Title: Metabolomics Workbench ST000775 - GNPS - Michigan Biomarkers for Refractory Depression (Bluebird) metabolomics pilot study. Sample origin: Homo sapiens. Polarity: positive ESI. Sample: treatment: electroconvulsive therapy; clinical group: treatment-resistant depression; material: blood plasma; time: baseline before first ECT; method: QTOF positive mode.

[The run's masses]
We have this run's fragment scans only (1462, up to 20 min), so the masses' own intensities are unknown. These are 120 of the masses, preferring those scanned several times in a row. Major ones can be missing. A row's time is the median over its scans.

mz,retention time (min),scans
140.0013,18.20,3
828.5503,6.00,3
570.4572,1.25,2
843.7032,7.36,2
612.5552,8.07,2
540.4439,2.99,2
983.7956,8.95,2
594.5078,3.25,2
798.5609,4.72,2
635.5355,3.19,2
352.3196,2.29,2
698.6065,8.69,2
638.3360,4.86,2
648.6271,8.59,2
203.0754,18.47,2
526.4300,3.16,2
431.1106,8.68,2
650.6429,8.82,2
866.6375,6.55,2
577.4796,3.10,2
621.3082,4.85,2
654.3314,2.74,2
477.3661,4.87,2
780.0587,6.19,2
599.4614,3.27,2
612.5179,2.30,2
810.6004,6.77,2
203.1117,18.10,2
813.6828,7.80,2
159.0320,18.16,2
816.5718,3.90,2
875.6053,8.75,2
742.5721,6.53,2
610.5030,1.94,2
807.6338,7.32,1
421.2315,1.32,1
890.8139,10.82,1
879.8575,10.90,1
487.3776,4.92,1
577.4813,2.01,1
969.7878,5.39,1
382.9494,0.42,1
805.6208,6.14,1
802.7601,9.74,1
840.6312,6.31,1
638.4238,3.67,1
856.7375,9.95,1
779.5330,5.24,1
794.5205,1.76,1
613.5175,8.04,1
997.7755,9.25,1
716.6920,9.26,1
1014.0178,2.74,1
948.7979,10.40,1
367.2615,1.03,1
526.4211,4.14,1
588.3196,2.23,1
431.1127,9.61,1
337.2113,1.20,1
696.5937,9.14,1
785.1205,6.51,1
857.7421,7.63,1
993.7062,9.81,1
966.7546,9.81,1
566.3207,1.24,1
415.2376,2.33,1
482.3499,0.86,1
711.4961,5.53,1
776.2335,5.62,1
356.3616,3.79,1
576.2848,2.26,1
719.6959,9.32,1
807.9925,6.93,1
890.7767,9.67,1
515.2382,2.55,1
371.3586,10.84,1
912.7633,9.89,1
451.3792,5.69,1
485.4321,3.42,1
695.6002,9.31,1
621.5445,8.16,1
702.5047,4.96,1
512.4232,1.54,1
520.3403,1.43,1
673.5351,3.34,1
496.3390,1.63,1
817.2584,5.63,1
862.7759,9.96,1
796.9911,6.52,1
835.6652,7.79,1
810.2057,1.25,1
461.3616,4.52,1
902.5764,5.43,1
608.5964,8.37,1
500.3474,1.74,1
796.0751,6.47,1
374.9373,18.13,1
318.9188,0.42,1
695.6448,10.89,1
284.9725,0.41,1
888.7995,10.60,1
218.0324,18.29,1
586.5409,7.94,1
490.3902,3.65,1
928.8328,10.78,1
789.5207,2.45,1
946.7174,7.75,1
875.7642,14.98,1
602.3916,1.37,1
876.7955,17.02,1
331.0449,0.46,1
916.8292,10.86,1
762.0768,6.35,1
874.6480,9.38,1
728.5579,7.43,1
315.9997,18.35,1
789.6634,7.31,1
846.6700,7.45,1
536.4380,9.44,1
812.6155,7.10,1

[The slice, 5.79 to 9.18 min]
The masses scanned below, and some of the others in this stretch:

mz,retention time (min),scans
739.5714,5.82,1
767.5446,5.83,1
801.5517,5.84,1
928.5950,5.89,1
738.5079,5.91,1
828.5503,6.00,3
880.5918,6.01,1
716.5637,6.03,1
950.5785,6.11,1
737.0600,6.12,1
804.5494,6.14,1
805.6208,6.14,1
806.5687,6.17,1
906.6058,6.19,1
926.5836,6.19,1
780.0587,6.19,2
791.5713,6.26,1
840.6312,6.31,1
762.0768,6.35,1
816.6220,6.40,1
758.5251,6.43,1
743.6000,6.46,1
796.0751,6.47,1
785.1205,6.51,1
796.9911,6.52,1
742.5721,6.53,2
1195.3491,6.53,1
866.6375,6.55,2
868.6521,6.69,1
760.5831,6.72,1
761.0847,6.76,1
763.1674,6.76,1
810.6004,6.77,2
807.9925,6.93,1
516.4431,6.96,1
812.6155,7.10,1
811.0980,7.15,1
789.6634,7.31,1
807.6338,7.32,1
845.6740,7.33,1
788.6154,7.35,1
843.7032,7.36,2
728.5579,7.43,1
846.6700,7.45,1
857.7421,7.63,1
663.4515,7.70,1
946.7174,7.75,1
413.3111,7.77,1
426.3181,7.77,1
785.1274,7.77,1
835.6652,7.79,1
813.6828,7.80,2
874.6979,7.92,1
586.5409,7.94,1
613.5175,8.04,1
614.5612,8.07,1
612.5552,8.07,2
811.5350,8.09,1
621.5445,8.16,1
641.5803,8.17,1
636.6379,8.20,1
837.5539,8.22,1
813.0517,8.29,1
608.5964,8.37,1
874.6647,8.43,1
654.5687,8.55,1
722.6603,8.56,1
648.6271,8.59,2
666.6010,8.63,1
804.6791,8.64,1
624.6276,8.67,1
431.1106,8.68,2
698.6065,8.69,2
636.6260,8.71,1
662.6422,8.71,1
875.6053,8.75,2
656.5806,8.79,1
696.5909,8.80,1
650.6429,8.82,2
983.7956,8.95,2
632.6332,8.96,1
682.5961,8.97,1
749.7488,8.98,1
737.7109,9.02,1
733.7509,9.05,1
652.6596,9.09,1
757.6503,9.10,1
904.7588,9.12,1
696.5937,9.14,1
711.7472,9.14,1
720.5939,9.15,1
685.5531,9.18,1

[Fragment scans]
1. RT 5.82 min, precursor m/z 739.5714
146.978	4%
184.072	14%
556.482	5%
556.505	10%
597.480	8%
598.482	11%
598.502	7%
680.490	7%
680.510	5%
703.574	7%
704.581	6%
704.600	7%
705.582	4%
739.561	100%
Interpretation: Ion formula probably C40H81N2NaO6P+. Estimated probability 0.52.
Peaks:
- 556.505 C35H67NNaO2+
- 556.482 C31H68NNaO3P+

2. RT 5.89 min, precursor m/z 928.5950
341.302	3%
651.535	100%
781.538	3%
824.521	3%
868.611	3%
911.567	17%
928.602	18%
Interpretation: A weak lead: PI 40:6, C49H83O13P, [M+NH4]+. Estimated probability 0.58.
Peaks:
- 928.602 precursor
- 911.567 C49H84O13P+ loss of NH3

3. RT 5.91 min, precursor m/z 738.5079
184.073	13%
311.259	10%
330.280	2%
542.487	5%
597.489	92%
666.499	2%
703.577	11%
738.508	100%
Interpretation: Composition C41H73NO8P+; not identified further. Estimated probability 0.99. Class: Glycerophospholipids.
Peaks:
- 738.508 precursor
- 597.489 C39H65O4+
- 311.259 C19H35O3+
- 184.073 C5H15NO4P+

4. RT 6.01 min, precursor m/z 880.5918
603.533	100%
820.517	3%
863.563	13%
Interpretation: Lipid: PI 36:2 (C45H83O13P, [M+NH4]+).
Peaks:
- 863.563 C45H84O13P+ loss of NH3
- 603.533 C39H71O4+

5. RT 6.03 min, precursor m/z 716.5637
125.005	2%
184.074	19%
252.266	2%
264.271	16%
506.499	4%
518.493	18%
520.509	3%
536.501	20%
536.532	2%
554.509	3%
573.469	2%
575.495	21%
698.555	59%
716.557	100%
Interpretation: Tentative: HexCer 34:1;O3 (C40H77NO9, [M+H]+). Sum composition; the individual chains are not resolved.
Peaks:
- 698.555 C40H76NO8+ loss of H2O
- 536.501 C34H66NO3+
- 518.493 C34H64NO2+
- 264.271 C18H34N+

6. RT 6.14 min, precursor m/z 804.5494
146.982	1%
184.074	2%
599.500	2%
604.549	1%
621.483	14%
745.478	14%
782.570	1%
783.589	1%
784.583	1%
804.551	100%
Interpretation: Ion C44H80NNaO8P+, likely [M+Na]+ of C44H80NO8P; structure open. Estimated probability 0.91.
Peaks:
- 804.551 precursor
- 745.478 C41H71NaO8P+ loss of C3H9N
- 146.982 C2H5NaO4P+

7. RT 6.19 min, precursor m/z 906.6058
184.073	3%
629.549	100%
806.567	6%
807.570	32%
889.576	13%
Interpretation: Composition C47H89NO13P+; not identified further. Estimated probability 1.00. Class: Glycerophospholipids.
Peaks:
- 889.576 C47H86O13P+ loss of NH3
- 629.549 C41H73O4+

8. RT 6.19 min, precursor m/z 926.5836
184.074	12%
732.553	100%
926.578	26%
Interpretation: Ion formula probably C51H86NNaO10P+. This ion alone may not settle the call.

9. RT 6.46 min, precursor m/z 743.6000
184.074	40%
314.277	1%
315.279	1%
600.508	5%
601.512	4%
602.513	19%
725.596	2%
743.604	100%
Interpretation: SM 37:2;O2, C42H83N2O6P, [M+H]+; sphingomyelin by its class-specific fragments.
Peaks:
- 743.604 precursor
- 725.596 C42H82N2O5P+ loss of H2O
- 184.074 C5H15NO4P+

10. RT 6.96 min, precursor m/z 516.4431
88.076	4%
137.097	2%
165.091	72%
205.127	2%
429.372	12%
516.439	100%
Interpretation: Ion formula probably C33H58NO3+. Estimated probability 0.71.
Peaks:
- 516.439 precursor
- 429.372 C29H49O2+ loss of C4H9NO
- 165.091 C10H13O2+
- 88.076 C4H10NO+

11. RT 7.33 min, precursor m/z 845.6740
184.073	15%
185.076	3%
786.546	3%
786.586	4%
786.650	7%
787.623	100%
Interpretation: Ion formula probably C47H94N2O8P+.
Peaks:
- 787.623 C45H88O8P+ loss of C2H6N2
- 184.073 C5H15NO4P+

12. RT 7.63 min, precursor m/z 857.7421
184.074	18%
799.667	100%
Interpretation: Likely the lipid SM 45:1;O2 (C50H101N2O6P, [M+H]+). Estimated probability 0.76.
Peaks:
- 799.667 C46H92N2O6P+ loss of C4H10
- 184.074 C5H15NO4P+

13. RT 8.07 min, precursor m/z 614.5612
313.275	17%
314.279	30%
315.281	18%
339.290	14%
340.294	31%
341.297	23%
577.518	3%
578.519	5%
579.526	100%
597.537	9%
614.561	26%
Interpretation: Ion formula probably C37H74NO5+. Estimated probability 0.86. Class: Glycerolipids. The selected precursor is its M+2 isotope peak.

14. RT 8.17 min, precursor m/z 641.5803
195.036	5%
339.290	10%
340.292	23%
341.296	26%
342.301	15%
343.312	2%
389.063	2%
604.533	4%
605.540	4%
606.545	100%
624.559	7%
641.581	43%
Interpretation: Losses from the precursor: H2O + NH3 to 606.545. Formula candidates: C38H77N2O5+ 0.19.

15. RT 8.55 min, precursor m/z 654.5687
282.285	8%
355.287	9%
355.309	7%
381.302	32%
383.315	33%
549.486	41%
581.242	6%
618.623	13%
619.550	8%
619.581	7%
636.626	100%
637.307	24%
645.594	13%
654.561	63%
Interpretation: Ion formula probably C39H76NO6+. A better scan would help confirm this.

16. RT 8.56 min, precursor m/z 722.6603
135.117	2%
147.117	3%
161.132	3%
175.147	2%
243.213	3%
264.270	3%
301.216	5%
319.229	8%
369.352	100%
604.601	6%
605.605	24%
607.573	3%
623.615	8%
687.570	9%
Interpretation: Formula candidates: C45H88NO5+ 0.29.

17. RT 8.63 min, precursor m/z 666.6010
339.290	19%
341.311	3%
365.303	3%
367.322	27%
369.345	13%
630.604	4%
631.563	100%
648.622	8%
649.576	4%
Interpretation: The fragments point to diacylglycerol: DG 18:1_20:1, C41H76O5, [M+NH4]+.
Peaks:
- 631.563 C41H75O4+ loss of H2O + NH3
- 367.322 C23H43O3+
- 339.290 C21H39O3+

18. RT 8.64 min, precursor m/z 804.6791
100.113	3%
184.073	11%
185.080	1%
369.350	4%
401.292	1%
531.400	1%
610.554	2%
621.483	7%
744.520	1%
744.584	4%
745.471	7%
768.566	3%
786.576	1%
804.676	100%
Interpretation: Lipid: PC O-38:0 (C46H94NO7P, [M+H]+).
Peaks:
- 804.676 precursor
- 621.483 C34H70O7P+
- 369.350 C27H45+
- 184.073 C5H15NO4P+
- 100.113 C6H14N+

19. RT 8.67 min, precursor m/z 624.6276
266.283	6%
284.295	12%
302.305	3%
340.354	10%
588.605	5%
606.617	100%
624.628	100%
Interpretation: Cer 40:0;O2, C40H81NO3, [M+H]+ (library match).
Peaks:
- 624.628 precursor
- 606.617 C40H80NO2+ loss of H2O
- 588.605 C40H78NO+ loss of 2 H2O
- 302.305 C18H40NO2+
- 284.295 C18H38NO+
- 266.283 C18H36N+

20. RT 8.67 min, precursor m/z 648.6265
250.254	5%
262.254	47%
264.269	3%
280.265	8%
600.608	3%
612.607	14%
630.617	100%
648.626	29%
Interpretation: Ion C42H82NO3+, likely [M+H]+ of C42H81NO3; structure open. Estimated probability 0.99.
Peaks:
- 648.626 precursor
- 630.617 C42H80NO2+ loss of H2O
- 612.607 C42H78NO+ loss of 2 H2O
- 280.265 C18H34NO+
- 262.254 C18H32N+
- 250.254 C17H32N+

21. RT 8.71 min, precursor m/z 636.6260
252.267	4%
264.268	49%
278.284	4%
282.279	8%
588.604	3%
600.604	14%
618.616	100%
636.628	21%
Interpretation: ceramide; Cer 18:1;O2/23:0; C41H81NO3; [M+H]+.
Peaks:
- 636.628 precursor
- 618.616 C41H80NO2+ loss of H2O
- 282.279 C18H36NO+
- 264.268 C18H34N+
- 252.267 C17H34N+

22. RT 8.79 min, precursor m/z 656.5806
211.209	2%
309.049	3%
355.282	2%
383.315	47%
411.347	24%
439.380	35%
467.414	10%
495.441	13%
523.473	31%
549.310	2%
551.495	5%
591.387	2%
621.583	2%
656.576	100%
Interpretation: triacylglycerol; TG 36:0; C39H74O6; [M+NH4]+. Sum composition; the individual chains are not resolved.
Peaks:
- 656.576 precursor
- 523.473 C33H63O4+
- 495.441 C31H59O4+
- 439.380 C27H51O4+
- 411.347 C25H47O4+
- 383.315 C23H43O4+

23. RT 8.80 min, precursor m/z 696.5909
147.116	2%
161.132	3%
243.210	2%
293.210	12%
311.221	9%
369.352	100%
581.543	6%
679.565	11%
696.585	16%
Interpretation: Ion C45H78NO4+, likely [M+NH4]+ of C45H74O4; structure open. Estimated probability 0.99. Class: Steroids and steroid derivatives.
Peaks:
- 679.565 C45H75O4+ loss of NH3
- 369.352 C27H45+
- 311.221 C18H31O4+
- 293.210 C18H29O3+

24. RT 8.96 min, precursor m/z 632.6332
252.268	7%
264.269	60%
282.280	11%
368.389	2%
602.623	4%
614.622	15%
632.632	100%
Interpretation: Composition C42H82NO2+; not identified further. Estimated probability 1.00.
Peaks:
- 632.632 precursor
- 614.622 C42H80NO+ loss of H2O
- 602.623 C41H80NO+ loss of CH2O
- 282.280 C18H36NO+
- 264.269 C18H34N+
- 252.268 C17H34N+

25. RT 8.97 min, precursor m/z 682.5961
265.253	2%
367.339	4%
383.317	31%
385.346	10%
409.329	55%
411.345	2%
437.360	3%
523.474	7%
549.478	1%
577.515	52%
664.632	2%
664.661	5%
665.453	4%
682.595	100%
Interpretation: Level 3: TG 38:1 | C41H76O6 | [M+NH4]+.
Peaks:
- 682.595 precursor
- 523.474 C33H63O4+
- 411.345 C25H47O4+
- 409.329 C25H45O4+
- 383.317 C23H43O4+
- 367.339 C27H43+

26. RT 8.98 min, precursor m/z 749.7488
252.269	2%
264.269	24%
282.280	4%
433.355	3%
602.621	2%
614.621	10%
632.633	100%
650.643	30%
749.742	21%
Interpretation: [M+NH4]+ of Cer 48:2;O2, C48H93NO3. Estimated probability 0.91.
Peaks:
- 749.742 precursor
- 650.643 C42H84NO3+ loss of C6H13N
- 632.633 C42H82NO2+
- 264.269 C18H34N+

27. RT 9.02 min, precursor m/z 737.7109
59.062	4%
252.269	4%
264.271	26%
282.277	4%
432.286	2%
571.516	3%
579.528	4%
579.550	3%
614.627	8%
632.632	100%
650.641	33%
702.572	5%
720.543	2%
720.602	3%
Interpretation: Formula candidates: C46H93N2O4+ 0.43.

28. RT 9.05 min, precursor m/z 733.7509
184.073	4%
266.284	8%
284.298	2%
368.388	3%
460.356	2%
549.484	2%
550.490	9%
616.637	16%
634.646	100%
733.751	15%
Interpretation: Formula candidates: C48H97N2O2+ 0.08.

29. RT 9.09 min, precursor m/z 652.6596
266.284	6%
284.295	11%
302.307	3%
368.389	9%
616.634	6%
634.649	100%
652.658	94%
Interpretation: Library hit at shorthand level: Cer 42:0;O2 | C42H85NO3 | [M+H]+.
Peaks:
- 652.658 precursor
- 634.649 C42H84NO2+ loss of H2O
- 368.389 C24H50NO+
- 302.307 C18H40NO2+
- 284.295 C18H38NO+
- 266.284 C18H36N+

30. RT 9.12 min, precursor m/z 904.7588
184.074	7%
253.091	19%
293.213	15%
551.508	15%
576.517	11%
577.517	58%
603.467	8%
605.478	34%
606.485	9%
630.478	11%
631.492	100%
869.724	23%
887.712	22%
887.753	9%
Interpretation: Ion formula probably C55H102NO8+.
Peaks:
- 869.724 C55H97O7+ loss of H2O + NH3
- 631.492 C39H67O6+
- 605.478 C37H65O6+
- 603.467 C37H63O6+
- 577.517 C37H69O4+
- 576.517 C33H70NO6+
- 293.213 C18H29O3+
- 253.091 C9H17O8+

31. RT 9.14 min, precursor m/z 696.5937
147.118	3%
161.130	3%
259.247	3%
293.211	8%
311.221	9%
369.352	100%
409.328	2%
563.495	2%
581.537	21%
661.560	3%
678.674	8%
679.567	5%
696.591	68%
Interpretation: Composition C45H78NO4+; not identified further. Estimated probability 0.96.
Peaks:
- 696.591 precursor
- 679.567 C45H75O4+ loss of NH3
- 369.352 C27H45+
- 311.221 C18H31O4+
- 293.211 C18H29O3+

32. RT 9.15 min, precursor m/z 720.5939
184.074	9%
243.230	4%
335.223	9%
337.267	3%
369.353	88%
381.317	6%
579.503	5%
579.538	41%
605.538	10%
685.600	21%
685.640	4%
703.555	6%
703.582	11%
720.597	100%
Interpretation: [M+NH4]+ of C47H74O4; best candidate, uncertain: CCCCCC(O)C=CC1C(=O)C=CC1CC=CCCCC(=O)OC1CCC2(C)C(=CCC3C2CCC2(C)C(C(C)CCCC(C)C)CCC32)C1. Estimated probability 0.66.
Peaks:
- 720.597 precursor
- 605.538 C38H71NO4+•
- 579.538 C37H71O4+
- 381.317 C27H41O+
- 369.353 C27H45+
- 335.223 C20H31O4+
Ranked candidates for C47H74O4 [M+NH4]+:
- 66% CCCCCC(O)C=CC1C(=O)C=CC1CC=CCCCC(=O)OC1CCC2(C)C(=CCC3C2CCC2(C)C(C(C)CCCC(C)C)CCC32)C1
- 34% other

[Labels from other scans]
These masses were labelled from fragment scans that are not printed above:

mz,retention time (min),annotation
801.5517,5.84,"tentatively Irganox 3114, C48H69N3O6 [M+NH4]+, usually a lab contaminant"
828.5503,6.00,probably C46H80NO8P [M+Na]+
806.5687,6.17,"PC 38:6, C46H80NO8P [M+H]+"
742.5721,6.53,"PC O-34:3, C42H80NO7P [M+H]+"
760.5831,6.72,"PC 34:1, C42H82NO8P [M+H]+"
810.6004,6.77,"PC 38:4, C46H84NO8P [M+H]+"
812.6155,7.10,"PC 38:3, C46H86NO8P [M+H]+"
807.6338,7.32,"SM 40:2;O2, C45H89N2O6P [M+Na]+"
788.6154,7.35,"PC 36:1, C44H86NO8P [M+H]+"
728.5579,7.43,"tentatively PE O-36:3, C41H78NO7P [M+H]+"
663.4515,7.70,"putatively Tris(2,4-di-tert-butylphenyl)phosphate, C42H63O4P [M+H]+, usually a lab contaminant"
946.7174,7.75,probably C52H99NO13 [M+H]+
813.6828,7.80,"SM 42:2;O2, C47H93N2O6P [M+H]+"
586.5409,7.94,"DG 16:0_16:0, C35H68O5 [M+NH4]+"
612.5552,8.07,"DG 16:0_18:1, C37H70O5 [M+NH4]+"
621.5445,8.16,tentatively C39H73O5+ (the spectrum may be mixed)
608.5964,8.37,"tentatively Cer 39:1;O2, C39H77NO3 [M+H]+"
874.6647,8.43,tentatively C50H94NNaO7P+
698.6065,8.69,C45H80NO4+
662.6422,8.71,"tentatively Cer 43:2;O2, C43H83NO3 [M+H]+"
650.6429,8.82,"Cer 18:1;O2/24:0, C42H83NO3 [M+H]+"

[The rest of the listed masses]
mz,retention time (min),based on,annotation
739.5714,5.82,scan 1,tentatively C40H81N2NaO6P+
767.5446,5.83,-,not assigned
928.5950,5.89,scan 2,"tentatively PI 40:6, C49H83O13P [M+NH4]+"
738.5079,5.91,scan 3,C41H73NO8P+
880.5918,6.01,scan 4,"PI 36:2, C45H83O13P [M+NH4]+"
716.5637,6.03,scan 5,"tentatively HexCer 34:1;O3 or an isomer, C40H77NO9 [M+H]+"
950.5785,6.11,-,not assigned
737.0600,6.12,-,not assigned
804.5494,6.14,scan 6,probably C44H80NO8P [M+Na]+
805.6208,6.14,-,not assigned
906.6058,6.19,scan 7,C47H89NO13P+
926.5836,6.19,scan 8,tentatively C51H86NNaO10P+
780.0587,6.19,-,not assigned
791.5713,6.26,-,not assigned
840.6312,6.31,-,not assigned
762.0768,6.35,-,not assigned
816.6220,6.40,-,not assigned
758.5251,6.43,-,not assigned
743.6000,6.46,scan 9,"SM 37:2;O2, C42H83N2O6P [M+H]+"
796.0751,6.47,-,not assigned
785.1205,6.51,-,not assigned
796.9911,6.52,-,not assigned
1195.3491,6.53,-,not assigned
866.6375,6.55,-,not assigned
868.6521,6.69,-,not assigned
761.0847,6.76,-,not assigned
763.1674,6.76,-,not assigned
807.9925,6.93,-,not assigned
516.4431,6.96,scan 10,tentatively C33H58NO3+
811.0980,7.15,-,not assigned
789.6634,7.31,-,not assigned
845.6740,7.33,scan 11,tentatively C47H94N2O8P+
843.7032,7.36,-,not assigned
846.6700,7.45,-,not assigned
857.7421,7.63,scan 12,"likely SM 45:1;O2, C50H101N2O6P [M+H]+"
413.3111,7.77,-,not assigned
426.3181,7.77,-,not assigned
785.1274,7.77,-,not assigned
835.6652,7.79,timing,probably [M+Na]+ of the molecule that gives 813.6828 (SM 42:2;O2)
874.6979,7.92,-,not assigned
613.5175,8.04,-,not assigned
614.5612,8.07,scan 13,perhaps an isotope peak of C37H74NO5+
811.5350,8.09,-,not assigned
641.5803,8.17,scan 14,not assigned
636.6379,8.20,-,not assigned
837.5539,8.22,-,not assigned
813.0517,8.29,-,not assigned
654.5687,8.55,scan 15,tentatively C39H76NO6+
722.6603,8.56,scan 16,not assigned
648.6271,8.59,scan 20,probably C42H81NO3 [M+H]+
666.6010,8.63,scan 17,"DG 18:1_20:1, C41H76O5 [M+NH4]+"
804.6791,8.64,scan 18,"PC O-38:0, C46H94NO7P [M+H]+"
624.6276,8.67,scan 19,"putatively Cer 40:0;O2, C40H81NO3 [M+H]+"
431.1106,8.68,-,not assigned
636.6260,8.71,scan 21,"Cer 18:1;O2/23:0, C41H81NO3 [M+H]+"
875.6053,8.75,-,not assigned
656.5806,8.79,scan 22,"TG 36:0, C39H74O6 [M+NH4]+"
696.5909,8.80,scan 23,probably C45H74O4 [M+NH4]+
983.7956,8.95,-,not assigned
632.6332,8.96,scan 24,C42H82NO2+
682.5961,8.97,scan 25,"TG 38:1, C41H76O6 [M+NH4]+"
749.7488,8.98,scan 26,"Cer 48:2;O2, C48H93NO3 [M+NH4]+"
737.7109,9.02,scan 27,not assigned
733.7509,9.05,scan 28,not assigned
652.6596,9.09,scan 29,"putatively Cer 42:0;O2, C42H85NO3 [M+H]+"
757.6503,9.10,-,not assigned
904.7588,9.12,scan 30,tentatively C55H102NO8+
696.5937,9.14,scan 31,C45H78NO4+
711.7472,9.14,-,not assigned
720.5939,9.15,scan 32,"tentatively CCCCCC(O)C=CC1C(=O)C=CC1CC=CCCCC(=O)OC1CCC2(C)C(=CCC3C2CCC2(C)C(C(C)CCCC(C)C)CCC32)C1, C47H74O4 [M+NH4]+"
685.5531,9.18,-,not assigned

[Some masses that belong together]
- At 7.80 min, 2 masses probably come from one molecule, SM 42:2;O2 (C47H93N2O6P): 813.6828 [M+H]+ and 835.6652 [M+Na]+.